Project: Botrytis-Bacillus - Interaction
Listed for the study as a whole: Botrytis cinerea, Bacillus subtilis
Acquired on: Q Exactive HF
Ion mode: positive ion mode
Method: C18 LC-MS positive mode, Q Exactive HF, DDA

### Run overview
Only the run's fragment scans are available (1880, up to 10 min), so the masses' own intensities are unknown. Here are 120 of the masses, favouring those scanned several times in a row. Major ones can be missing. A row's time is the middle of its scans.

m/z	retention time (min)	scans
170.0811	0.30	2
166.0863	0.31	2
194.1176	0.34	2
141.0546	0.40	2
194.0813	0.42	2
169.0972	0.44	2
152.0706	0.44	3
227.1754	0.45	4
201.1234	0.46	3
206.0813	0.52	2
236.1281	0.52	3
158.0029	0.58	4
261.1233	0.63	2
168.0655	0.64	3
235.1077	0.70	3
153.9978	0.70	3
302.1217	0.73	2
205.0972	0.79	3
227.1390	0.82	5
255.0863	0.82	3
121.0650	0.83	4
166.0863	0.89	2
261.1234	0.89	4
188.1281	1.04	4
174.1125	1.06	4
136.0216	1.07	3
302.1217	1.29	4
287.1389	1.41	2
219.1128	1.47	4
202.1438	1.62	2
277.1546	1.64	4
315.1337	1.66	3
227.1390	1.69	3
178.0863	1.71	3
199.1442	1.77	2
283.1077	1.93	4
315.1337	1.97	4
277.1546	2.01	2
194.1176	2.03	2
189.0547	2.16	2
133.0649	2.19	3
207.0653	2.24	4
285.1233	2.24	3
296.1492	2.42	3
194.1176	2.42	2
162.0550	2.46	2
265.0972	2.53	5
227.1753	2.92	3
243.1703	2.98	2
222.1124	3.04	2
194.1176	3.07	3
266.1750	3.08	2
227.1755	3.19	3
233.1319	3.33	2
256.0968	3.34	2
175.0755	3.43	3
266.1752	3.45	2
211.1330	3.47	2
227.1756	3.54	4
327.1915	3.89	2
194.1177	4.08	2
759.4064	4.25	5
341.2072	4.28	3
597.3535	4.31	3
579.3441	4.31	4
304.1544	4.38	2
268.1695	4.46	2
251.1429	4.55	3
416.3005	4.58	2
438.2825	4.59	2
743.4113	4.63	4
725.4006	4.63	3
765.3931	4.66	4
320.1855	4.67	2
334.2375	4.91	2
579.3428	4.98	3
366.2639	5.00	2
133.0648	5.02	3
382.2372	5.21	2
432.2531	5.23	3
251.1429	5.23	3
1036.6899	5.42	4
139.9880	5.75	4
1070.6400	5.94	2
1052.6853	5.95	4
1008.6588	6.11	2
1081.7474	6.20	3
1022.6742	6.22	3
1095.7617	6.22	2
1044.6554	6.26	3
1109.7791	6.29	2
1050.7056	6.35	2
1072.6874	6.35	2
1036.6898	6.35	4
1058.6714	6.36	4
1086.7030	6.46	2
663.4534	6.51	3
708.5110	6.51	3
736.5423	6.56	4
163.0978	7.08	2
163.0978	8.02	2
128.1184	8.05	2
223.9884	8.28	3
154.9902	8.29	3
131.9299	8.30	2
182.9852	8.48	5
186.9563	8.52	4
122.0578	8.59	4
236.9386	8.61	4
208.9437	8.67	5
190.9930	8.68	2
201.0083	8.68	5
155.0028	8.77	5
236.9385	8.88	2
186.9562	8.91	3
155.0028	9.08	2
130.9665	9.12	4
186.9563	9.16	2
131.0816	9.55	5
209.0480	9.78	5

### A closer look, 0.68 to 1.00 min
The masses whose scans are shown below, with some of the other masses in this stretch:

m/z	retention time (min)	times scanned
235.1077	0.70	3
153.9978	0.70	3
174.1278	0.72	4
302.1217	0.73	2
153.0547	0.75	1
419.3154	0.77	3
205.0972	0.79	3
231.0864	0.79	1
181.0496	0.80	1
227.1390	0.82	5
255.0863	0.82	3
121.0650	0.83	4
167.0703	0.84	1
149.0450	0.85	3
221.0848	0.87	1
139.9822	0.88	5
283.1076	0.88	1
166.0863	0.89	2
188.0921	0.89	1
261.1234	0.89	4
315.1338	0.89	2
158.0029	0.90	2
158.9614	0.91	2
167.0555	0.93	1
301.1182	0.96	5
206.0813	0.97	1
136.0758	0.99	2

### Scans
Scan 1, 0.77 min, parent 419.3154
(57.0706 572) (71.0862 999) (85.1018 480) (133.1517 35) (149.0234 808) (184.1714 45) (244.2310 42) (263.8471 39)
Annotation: C26H43O4+; most likely C26H42O4 as [M+H]+. No structure assigned. Estimated probability 0.98.
Peaks: m/z 149.0234 C8H5O3+ | m/z 85.1018 C6H13+ | m/z 71.0862 C5H11+ | m/z 57.0706 C4H9+

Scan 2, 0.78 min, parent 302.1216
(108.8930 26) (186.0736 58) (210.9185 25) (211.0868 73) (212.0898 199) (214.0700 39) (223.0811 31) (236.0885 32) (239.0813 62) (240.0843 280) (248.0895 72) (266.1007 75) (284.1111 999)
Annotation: Tentative composition C16H17N2O4+. The selected precursor is its M+1 isotope peak.

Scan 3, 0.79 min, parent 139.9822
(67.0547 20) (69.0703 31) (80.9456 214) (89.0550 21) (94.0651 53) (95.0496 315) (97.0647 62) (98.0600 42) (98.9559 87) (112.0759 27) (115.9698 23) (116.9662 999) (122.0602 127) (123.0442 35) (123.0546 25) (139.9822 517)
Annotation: Reads as inorganic or metal-containing ion. Estimated probability 0.80.

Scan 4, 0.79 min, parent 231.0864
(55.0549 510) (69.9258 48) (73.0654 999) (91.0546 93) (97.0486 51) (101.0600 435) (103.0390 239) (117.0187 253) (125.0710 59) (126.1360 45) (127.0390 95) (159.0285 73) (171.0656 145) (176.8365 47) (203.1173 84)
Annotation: Tentative composition C10H15O6+. Estimated probability 0.81.
Peaks: m/z 171.0656 C8H11O4+ (C2H4O2 lost) | m/z 159.0285 C6H7O5+ (C4H8O lost) | m/z 127.0390 C6H7O3+ | m/z 117.0187 C4H5O4+ | m/z 103.0390 C4H7O3+ | m/z 101.0600 C5H9O2+ | m/z 91.0546 C7H7+ | m/z 73.0654 C4H9O+ | m/z 55.0549 C4H7+

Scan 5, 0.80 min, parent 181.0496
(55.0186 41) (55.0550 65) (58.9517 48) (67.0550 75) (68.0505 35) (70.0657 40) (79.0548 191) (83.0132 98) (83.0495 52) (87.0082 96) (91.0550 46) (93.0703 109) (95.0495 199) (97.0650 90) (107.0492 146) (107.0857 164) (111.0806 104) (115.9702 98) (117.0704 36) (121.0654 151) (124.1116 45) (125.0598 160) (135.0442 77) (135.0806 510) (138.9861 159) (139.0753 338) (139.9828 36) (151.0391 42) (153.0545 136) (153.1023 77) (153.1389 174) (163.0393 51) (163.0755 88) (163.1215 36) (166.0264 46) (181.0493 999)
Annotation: The ion is C9H9O4+.

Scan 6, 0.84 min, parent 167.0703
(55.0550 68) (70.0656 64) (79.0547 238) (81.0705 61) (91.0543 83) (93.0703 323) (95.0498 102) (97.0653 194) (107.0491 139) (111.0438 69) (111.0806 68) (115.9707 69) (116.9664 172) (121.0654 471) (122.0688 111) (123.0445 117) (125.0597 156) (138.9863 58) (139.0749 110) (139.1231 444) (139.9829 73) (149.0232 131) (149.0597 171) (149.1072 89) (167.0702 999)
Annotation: Precursor loses H2O to 149.0597, C2H2O to 125.0597, CH2O2 to 121.0654, C2H2O3 to 93.0703. By mass alone: 125.0597 C7H9O2+, 123.0445 C7H7O2+, 121.0654 C8H9O+, 111.0806 C7H11O+, 111.0438 C6H7O2+, 107.0491 C7H7O+, 97.0653 C6H9O+, 95.0498 C6H7O+, 93.0703 C7H9+, 91.0543 C7H7+, 81.0705 C6H9+, 79.0547 C6H7+. Often a marker: 91.0543 (benzyl or tropylium); isomers are possible. No confident formula. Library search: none.

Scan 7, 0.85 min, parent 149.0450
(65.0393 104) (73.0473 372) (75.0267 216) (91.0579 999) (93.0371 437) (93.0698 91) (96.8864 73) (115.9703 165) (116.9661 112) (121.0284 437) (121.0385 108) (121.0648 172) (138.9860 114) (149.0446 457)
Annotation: No confident formula. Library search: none.

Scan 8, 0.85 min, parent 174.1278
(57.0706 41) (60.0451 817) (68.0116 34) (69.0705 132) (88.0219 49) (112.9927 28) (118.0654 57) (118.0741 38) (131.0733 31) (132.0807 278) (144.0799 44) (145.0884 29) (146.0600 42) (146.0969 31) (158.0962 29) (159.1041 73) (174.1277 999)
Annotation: The ion is C12H16N+.

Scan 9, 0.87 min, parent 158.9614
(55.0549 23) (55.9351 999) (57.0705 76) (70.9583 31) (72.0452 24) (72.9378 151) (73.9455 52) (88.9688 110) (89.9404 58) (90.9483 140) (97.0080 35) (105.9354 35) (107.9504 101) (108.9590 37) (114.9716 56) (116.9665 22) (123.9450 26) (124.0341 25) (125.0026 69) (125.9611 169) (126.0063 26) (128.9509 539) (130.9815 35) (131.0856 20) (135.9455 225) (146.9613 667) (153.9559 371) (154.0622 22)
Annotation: Reads as salt cluster ion. Estimated probability 0.80.

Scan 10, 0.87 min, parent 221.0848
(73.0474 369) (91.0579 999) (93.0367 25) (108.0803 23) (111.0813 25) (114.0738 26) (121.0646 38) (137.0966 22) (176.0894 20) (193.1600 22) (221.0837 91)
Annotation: Reads as metal adduct ion. This scan alone may not settle the call. Estimated probability 0.95.

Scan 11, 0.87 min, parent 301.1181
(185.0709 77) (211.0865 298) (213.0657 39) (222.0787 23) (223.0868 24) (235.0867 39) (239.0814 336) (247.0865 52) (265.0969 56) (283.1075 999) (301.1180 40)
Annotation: Tentatively 3,4,5-trihydroxy-1-(9H-pyrido[3,4-b]indol-1-yl)pentan-1-one, O=C(CC(O)C(O)CO)c1nccc2c1[nH]c1ccccc12 (C16H16N2O4, [M+H]+). Estimated probability 0.64. Likely class: Harmala alkaloids.
Chance of each structure for C16H16N2O4 [M+H]+: 3,4,5-trihydroxy-1-(9H-pyrido[3,4-b]indol-1-yl)pentan-1-one, O=C(CC(O)C(O)CO)c1nccc2c1[nH]c1ccccc12 (64%) | 3,4,5-trihydroxy-2-(9H-pyrido[3,4-b]indol-1-yl)pentanal, O=CC(c1nccc2c1[nH]c1ccccc12)C(O)C(O)CO (3%) | other (33%)
Peaks: m/z 301.1180 C16H17N2O4+ (precursor) | m/z 283.1075 C16H15N2O3+ (H2O lost) | m/z 265.0969 C16H13N2O2+ (2 H2O lost) | m/z 247.0865 C16H11N2O+ (3 H2O lost) | m/z 239.0814 C14H11N2O2+ (C2H6O2 lost) | m/z 211.0865 C13H11N2O+ (C3H6O3 lost) | m/z 185.0709 C11H9N2O+

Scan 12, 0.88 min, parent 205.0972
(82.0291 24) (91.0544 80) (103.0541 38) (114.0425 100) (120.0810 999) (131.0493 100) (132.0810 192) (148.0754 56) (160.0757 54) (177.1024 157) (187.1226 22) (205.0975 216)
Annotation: Tentatively O=C1CNC(=O)C(Cc2ccccc2)N1 or a related isomer (C11H12N2O2, [M+H]+). Estimated probability 0.58.
Peaks: m/z 205.0975 C11H13N2O2+ (precursor) | m/z 177.1024 C10H13N2O+ (CO lost) | m/z 160.0757 C10H10NO+ (CH3NO lost) | m/z 148.0754 C9H10NO+ (C2H3NO lost) | m/z 132.0810 C9H10N+ (C2H3NO2 lost) | m/z 131.0493 C9H7O+ (C2H6N2O lost) | m/z 120.0810 C8H10N+ (C3H3NO2 lost) | m/z 91.0544 C7H7+

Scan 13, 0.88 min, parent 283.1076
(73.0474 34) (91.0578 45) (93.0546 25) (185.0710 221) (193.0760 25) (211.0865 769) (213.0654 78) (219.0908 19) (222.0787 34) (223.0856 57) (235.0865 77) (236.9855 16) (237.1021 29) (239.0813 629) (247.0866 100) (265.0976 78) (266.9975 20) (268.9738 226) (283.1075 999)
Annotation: C16H15N2O3+; most likely C16H14N2O3 as [M+H]+. No structure assigned. Estimated probability 0.86.
Peaks: m/z 283.1075 C16H15N2O3+ (precursor) | m/z 265.0976 C16H13N2O2+ (H2O lost) | m/z 247.0866 C16H11N2O+ (2 H2O lost) | m/z 239.0813 C14H11N2O2+ (C2H4O lost) | m/z 235.0865 C15H11N2O+ (CH4O2 lost) | m/z 213.0654 C12H9N2O2+ (C4H6O lost) | m/z 211.0865 C13H11N2O+ (C3H4O2 lost) | m/z 185.0710 C11H9N2O+ (C5H6O2 lost)

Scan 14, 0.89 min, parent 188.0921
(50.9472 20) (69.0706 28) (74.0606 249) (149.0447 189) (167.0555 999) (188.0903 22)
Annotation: Reads as siloxane background ion. Estimated probability 0.95.

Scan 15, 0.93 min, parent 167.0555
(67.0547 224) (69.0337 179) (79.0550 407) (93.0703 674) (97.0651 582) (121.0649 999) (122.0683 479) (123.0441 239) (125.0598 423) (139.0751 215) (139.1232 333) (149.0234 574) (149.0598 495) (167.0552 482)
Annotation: By mass alone: 97.0651 C6H9O+. No confident formula. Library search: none.

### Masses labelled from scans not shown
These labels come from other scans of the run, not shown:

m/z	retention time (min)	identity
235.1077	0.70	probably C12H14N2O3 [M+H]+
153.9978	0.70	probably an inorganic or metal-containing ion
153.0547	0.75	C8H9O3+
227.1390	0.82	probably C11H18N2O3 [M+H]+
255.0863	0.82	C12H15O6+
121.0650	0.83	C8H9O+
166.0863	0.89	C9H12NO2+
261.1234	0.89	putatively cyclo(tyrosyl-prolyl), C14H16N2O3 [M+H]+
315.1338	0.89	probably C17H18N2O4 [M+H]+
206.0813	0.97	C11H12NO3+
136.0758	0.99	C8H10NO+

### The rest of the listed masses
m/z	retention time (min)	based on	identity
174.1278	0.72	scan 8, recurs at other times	probably C12H16N+ (perhaps background, or a peak's tail)
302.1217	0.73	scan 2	perhaps an isotope peak of C16H17N2O4+
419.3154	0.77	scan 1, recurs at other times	probably C26H42O4 [M+H]+ (perhaps background, or a peak's tail)
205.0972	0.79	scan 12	tentatively O=C1CNC(=O)C(Cc2ccccc2)N1 or an isomer, C11H12N2O2 [M+H]+
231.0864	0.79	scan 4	tentatively C10H15O6+
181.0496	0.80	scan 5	probably C9H9O4+
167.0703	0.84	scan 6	unknown
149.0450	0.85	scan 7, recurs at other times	unknown (perhaps background, or a peak's tail)
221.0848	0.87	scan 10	probably a metal adduct ion
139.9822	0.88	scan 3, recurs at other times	probably an inorganic or metal-containing ion (perhaps background, or a peak's tail)
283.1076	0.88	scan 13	probably C16H14N2O3 [M+H]+
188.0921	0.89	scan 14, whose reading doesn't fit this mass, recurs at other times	unknown (perhaps background, or a peak's tail)
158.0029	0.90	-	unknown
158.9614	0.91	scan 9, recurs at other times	probably a salt cluster ion (perhaps background, or a peak's tail)
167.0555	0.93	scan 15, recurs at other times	unknown (perhaps background, or a peak's tail)
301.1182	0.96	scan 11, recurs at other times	tentatively 3,4,5-trihydroxy-1-(9H-pyrido[3,4-b]indol-1-yl)pentan-1-one, C16H16N2O4 [M+H]+ (perhaps background, or a peak's tail)